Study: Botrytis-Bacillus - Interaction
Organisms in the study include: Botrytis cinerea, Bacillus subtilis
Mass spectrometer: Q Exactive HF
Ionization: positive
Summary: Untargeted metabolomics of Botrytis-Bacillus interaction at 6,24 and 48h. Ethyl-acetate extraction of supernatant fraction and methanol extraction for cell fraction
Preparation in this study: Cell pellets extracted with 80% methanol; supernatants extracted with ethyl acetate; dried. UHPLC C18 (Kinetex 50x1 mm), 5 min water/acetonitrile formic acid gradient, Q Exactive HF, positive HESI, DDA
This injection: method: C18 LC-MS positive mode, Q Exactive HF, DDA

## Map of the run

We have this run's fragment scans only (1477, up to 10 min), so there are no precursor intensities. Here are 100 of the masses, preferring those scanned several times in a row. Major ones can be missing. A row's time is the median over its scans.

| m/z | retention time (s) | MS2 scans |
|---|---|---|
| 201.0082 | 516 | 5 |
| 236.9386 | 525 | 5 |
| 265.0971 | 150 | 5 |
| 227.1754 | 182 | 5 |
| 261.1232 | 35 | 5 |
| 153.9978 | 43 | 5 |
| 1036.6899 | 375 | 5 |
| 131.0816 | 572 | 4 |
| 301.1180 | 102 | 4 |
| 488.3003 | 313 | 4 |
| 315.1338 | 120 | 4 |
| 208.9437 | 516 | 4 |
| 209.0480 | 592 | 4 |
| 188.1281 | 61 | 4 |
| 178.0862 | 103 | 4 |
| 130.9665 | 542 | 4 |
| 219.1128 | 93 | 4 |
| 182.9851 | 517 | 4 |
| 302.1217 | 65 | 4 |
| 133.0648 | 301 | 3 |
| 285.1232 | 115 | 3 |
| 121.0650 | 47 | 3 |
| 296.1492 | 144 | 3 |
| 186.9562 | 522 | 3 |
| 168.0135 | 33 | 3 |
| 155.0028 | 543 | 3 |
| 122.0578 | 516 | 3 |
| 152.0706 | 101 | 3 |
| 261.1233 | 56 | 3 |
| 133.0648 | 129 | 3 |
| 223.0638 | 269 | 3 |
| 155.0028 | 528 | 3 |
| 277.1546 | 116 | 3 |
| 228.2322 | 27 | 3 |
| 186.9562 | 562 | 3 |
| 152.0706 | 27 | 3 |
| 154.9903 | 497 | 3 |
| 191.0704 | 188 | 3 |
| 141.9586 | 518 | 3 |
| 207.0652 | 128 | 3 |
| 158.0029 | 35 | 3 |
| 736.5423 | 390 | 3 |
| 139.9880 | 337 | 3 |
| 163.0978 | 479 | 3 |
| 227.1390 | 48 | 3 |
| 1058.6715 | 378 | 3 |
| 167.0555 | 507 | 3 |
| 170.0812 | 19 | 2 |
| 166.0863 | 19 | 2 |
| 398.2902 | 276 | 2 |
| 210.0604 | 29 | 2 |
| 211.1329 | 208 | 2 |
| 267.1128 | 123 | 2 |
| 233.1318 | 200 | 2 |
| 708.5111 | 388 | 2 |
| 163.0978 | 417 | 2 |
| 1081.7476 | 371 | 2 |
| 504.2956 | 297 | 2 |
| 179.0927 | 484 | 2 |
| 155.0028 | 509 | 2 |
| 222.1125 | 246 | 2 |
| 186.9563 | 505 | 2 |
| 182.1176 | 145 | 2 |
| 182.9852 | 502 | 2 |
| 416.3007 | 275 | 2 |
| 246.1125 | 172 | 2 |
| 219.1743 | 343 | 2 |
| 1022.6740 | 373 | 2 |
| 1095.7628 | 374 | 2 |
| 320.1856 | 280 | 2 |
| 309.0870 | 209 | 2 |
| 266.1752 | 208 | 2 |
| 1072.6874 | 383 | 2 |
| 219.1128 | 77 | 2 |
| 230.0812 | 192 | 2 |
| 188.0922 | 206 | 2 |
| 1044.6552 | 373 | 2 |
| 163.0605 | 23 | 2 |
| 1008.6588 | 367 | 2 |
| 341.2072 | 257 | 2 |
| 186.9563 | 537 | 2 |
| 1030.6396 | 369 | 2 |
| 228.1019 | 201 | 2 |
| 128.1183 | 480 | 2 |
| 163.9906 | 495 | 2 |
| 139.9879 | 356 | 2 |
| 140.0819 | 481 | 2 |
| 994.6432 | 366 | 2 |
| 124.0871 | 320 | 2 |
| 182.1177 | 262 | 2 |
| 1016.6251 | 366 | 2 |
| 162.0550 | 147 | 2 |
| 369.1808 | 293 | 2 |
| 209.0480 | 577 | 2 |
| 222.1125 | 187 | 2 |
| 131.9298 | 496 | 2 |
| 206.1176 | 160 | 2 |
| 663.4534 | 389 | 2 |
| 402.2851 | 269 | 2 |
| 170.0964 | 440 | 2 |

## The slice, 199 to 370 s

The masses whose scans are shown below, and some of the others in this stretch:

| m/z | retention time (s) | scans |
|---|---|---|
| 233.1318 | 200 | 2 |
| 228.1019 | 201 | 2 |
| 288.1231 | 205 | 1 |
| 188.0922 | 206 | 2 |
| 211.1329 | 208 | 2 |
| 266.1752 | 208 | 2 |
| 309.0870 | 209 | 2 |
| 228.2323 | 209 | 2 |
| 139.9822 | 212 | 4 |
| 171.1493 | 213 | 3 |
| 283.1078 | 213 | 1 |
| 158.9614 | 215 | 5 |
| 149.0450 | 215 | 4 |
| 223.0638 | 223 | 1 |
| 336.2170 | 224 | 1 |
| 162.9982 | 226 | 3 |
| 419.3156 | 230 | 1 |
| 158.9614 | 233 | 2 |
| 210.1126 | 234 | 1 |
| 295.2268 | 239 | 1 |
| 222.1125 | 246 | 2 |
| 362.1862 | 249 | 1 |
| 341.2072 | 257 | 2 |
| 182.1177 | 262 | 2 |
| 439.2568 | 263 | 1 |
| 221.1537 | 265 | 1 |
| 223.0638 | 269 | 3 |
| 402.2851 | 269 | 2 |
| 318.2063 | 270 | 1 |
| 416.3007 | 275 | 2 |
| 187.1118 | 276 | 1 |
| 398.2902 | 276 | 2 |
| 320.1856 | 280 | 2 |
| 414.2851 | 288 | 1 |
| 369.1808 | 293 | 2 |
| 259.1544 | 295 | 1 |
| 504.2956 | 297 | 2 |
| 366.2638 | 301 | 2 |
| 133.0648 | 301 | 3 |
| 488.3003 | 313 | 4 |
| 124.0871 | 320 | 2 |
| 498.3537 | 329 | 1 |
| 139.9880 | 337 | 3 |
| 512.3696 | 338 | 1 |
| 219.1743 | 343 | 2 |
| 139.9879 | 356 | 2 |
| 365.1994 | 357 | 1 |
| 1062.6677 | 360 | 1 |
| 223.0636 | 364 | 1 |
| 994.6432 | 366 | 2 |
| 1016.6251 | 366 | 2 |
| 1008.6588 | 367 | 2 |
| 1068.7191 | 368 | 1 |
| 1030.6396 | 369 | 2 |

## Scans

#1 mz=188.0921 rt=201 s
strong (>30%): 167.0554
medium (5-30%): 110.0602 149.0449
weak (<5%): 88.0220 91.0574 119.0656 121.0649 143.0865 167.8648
Likely siloxane background ion.

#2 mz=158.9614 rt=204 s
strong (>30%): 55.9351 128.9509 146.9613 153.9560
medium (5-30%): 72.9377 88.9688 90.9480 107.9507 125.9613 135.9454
Likely salt cluster ion.

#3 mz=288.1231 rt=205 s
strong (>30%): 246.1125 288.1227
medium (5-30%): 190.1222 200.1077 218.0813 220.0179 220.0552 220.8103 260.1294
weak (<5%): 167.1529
C16H18NO4+; most likely C16H17NO4 as [M+H]+. No structure assigned.
Annotated peaks: 190.1222 C12H16NO+ loss of C4H2O3 | 200.1077 C13H14NO+ loss of C3H4O3 | 218.0813 C12H12NO3+ loss of C4H6O | 246.1125 C14H16NO3+ loss of C2H2O | 260.1294 C15H18NO3+ loss of CO | 288.1227 C16H18NO4+ precursor

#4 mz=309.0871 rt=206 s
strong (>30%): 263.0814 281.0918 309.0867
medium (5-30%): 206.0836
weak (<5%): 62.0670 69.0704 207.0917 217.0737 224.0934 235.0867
Likely Flazin, O=C(O)c1cc2c([nH]c3ccccc32)c(-c2ccc(CO)o2)n1 (C17H12N2O4, [M+H]+).
Annotated peaks: 263.0814 C16H11N2O2+ loss of CH2O2 | 281.0918 C16H13N2O3+ loss of CO | 309.0867 C17H13N2O4+ precursor
Ranked candidates for C17H12N2O4 [M+H]+: Flazin, O=C(O)c1cc2c([nH]c3ccccc32)c(-c2ccc(CO)o2)n1: 0.76 | none of these: 0.24

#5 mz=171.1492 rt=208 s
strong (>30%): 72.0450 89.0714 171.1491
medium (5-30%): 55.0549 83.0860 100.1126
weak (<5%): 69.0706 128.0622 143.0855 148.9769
C9H19N2O+; most likely C9H18N2O as [M+H]+. No structure assigned.
Annotated peaks: 55.0549 C4H7+ | 72.0450 C3H6NO+ loss of C6H13N | 83.0860 C6H11+ loss of C3H8N2O | 89.0714 C3H9N2O+ loss of C6H10 | 100.1126 C6H14N+ loss of C3H5NO | 171.1491 C9H19N2O+ precursor
Ranked candidates for C9H18N2O [M+H]+: 3-Cyclohexyl-1,1-dimethylurea, CN(C)C(=O)NC1CCCCC1: 0.28 | none of these: 0.72

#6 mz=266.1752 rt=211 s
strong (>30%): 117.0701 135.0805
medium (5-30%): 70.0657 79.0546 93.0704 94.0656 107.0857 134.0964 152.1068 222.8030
C15H24NO3+; most likely C15H23NO3 as [M+H]+. No structure assigned.
Annotated peaks: 70.0657 C4H8N+ | 79.0546 C6H7+ | 93.0704 C7H9+ | 94.0656 C6H8N+ | 107.0857 C8H11+ | 117.0701 C9H9+ | 134.0964 C9H12N+ | 135.0805 C9H11O+ | 152.1068 C9H14NO+

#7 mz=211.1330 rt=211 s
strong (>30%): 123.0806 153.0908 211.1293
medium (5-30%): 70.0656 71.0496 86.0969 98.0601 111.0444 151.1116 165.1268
Mass differences fit CH2O2 to 165.1268, C2H4O2 to 151.1116. Fragments with one fitting formula: 151.1116 C10H15O+, 123.0806 C8H11O+, 111.0444 C6H7O2+, 86.0969 C5H12N+, 71.0496 C4H7O+.

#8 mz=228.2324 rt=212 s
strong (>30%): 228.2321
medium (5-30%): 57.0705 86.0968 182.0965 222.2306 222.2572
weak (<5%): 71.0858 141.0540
Best ion formula, uncertain: C14H30NO+.

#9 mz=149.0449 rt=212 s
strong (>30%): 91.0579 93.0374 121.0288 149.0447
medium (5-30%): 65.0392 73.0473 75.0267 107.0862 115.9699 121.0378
Best ion formula, uncertain: C5H9O5+. A better scan would help confirm this. Much of the strong signal is not assigned to this ion.

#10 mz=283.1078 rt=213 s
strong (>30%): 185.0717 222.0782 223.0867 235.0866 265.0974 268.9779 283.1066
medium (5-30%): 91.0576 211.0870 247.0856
C16H15N2O3+; most likely C16H14N2O3 as [M+H]+. No structure assigned.
Annotated peaks: 185.0717 C11H9N2O+ loss of C5H6O2 | 211.0870 C13H11N2O+ loss of C3H4O2 | 223.0867 C14H11N2O+ loss of C2H4O2 | 235.0866 C15H11N2O+ loss of CH4O2 | 265.0974 C16H13N2O2+ loss of H2O | 283.1066 C16H15N2O3+ precursor
Ranked candidates: O=C(CO)CCC(=O)c1nccc2c1[nH]c1ccccc12 as [M+H]+ (in silico): 0.13 | 3,4,5-trihydroxy-1-(9H-pyrido[3,4-b]indol-1-yl)pentan-1-one, O=C(CC(O)C(O)CO)c1nccc2c1[nH]c1ccccc12 as [M+H-H2O]+: 0.07 | OCC(O)C1C=C(O)c2nccc3c4ccccc4n1c23 as [M+H]+ (in silico): 0.03 | none of these: 0.77

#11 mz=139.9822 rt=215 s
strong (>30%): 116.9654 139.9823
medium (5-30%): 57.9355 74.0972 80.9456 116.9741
Likely inorganic or metal-containing ion.

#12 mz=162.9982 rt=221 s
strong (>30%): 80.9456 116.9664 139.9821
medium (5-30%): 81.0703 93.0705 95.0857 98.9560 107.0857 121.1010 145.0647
Likely inorganic or metal-containing ion. A better scan would help confirm this.

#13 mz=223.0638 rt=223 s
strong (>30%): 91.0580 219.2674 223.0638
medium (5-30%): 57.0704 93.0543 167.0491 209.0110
Likely siloxane background ion. A better scan would help confirm this.

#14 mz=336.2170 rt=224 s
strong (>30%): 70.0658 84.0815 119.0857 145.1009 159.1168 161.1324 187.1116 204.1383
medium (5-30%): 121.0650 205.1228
C19H30NO4+; most likely C19H29NO4 as [M+H]+. No structure assigned.
Annotated peaks: 70.0658 C4H8N+ | 84.0815 C5H10N+ | 119.0857 C9H11+ | 121.0650 C8H9O+ | 145.1009 C11H13+ | 159.1168 C12H15+ | 161.1324 C12H17+ | 187.1116 C13H15O+ | 204.1383 C13H18NO+ | 205.1228 C13H17O2+

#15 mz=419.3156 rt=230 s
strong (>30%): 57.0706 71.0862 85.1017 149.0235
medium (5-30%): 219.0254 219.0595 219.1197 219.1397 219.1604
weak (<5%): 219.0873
C26H43O4+; most likely C26H42O4 as [M+H]+. No structure assigned. Likely class: Benzene and substituted derivatives.
Annotated peaks: 57.0706 C4H9+ | 71.0862 C5H11+ | 85.1017 C6H13+ | 149.0235 C8H5O3+ | 219.1604 C11H23O4+

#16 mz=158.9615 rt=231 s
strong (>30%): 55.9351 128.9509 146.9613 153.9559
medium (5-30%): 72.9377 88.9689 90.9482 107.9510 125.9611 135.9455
Likely salt cluster ion.

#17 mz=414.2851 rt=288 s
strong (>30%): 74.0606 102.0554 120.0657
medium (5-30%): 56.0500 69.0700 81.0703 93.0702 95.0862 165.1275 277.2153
C22H40NO6+; most likely C22H39NO6 as [M+H]+. No structure assigned. Likely class: Carboxylic acids and derivatives.
Annotated peaks: 56.0500 C3H6N+ | 69.0700 C5H9+ | 74.0606 C3H8NO+ | 81.0703 C6H9+ | 93.0702 C7H9+ | 95.0862 C7H11+ | 102.0554 C4H8NO2+ | 120.0657 C4H10NO3+ | 165.1275 C11H17O+

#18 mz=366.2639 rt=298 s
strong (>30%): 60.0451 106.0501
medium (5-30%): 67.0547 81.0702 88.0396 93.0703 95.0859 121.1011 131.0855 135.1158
C21H36NO4+; most likely C21H35NO4 as [M+H]+. No structure assigned. Likely class: Carboxylic acids and derivatives.
Annotated peaks: 60.0451 C2H6NO+ | 67.0547 C5H7+ | 81.0702 C6H9+ | 88.0396 C3H6NO2+ | 93.0703 C7H9+ | 95.0859 C7H11+ | 106.0501 C3H8NO3+ | 121.1011 C9H13+ | 131.0855 C10H11+

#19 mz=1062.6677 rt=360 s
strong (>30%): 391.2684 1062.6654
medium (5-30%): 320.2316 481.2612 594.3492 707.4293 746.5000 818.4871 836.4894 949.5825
Ion formula C52H93N7NaO14+; adduct and structure open. Likely class: Carboxylic acids and derivatives.
Annotated peaks: 320.2316 C16H31N3NaO2+ | 949.5825 C46H82N6NaO13+ | 1062.6654 C52H93N7NaO14+ precursor

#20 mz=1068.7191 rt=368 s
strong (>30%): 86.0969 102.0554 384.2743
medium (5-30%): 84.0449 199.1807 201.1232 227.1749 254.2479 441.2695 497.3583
Level 4: C54H98N7O14+.
Annotated peaks: 84.0449 C4H6NO+ | 86.0969 C5H12N+ | 102.0554 C4H8NO2+ | 199.1807 C11H23N2O+ | 201.1232 C9H17N2O3+ | 254.2479 C16H32NO+ | 384.2743 C21H38NO5+ | 441.2695 C20H41O10+

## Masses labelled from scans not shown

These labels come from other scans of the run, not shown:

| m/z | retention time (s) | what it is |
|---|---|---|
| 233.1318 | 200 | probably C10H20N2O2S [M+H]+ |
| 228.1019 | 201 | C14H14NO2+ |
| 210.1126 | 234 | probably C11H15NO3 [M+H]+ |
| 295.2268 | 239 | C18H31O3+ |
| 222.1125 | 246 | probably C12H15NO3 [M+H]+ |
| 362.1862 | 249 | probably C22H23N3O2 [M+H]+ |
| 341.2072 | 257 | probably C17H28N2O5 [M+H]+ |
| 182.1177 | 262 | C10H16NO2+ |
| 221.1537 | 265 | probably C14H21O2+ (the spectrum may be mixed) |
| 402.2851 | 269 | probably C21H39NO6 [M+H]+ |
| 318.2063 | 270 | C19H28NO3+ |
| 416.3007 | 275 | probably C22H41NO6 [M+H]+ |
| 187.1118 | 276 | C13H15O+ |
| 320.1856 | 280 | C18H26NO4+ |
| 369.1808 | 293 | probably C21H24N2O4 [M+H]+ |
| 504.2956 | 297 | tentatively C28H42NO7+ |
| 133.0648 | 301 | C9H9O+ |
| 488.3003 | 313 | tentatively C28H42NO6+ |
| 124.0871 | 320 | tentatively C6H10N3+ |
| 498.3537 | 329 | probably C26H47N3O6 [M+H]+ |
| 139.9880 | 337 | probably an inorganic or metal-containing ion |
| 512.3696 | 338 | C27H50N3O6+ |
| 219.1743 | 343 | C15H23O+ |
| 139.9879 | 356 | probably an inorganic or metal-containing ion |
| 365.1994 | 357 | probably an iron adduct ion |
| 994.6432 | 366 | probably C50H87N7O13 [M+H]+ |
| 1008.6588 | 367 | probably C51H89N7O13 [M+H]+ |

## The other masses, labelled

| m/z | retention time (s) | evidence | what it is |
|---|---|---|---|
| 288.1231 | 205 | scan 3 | probably C16H17NO4 [M+H]+ |
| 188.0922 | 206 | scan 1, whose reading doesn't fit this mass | no label |
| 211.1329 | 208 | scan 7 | no label |
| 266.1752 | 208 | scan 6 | probably C15H23NO3 [M+H]+ |
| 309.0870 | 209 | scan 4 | likely Flazin, C17H12N2O4 [M+H]+ |
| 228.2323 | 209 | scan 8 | tentatively C14H30NO+ |
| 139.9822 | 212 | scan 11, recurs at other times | probably an inorganic or metal-containing ion (perhaps background, or a peak's tail) |
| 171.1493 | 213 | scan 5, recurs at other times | probably C9H18N2O [M+H]+ (perhaps background, or a peak's tail) |
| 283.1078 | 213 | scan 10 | probably C16H14N2O3 [M+H]+ |
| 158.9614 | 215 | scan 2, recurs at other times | probably a salt cluster ion (perhaps background, or a peak's tail) |
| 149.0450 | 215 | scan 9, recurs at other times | tentatively C5H9O5+ (the spectrum may be mixed) (perhaps background, or a peak's tail) |
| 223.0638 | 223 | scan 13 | probably a siloxane background ion |
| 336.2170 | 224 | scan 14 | probably C19H29NO4 [M+H]+ |
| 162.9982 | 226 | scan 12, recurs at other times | probably an inorganic or metal-containing ion (perhaps background, or a peak's tail) |
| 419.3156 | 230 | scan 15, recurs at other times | probably C26H42O4 [M+H]+ (perhaps background, or a peak's tail) |
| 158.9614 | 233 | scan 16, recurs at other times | probably a salt cluster ion (perhaps background, or a peak's tail) |
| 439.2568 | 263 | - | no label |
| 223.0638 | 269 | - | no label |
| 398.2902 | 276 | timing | probably [M+H-H2O]+ of the molecule that gives 416.3007 (C22H41NO6) |
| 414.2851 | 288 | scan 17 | probably C22H39NO6 [M+H]+ |
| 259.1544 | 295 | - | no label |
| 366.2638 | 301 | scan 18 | probably C21H35NO4 [M+H]+ |
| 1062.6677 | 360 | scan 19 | C52H93N7NaO14+ |
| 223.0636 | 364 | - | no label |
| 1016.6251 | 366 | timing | probably [M+Na]+ of the molecule that gives 994.6432 (C50H87N7O13) |
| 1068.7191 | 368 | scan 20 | C54H98N7O14+ |
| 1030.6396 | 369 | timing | probably [M+Na]+ of the molecule that gives 1008.6588 (C51H89N7O13) |

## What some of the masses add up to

- At 275 s, 2 masses probably come from one molecule, C22H41NO6: 416.3007 [M+H]+ and 398.2902 [M+H-H2O]+.
- At 366 s, 2 masses probably come from one molecule, C50H87N7O13: 994.6432 [M+H]+ and 1016.6251 [M+Na]+.
- At 367 s, 2 masses probably come from one molecule, C51H89N7O13: 1008.6588 [M+H]+ and 1030.6396 [M+Na]+.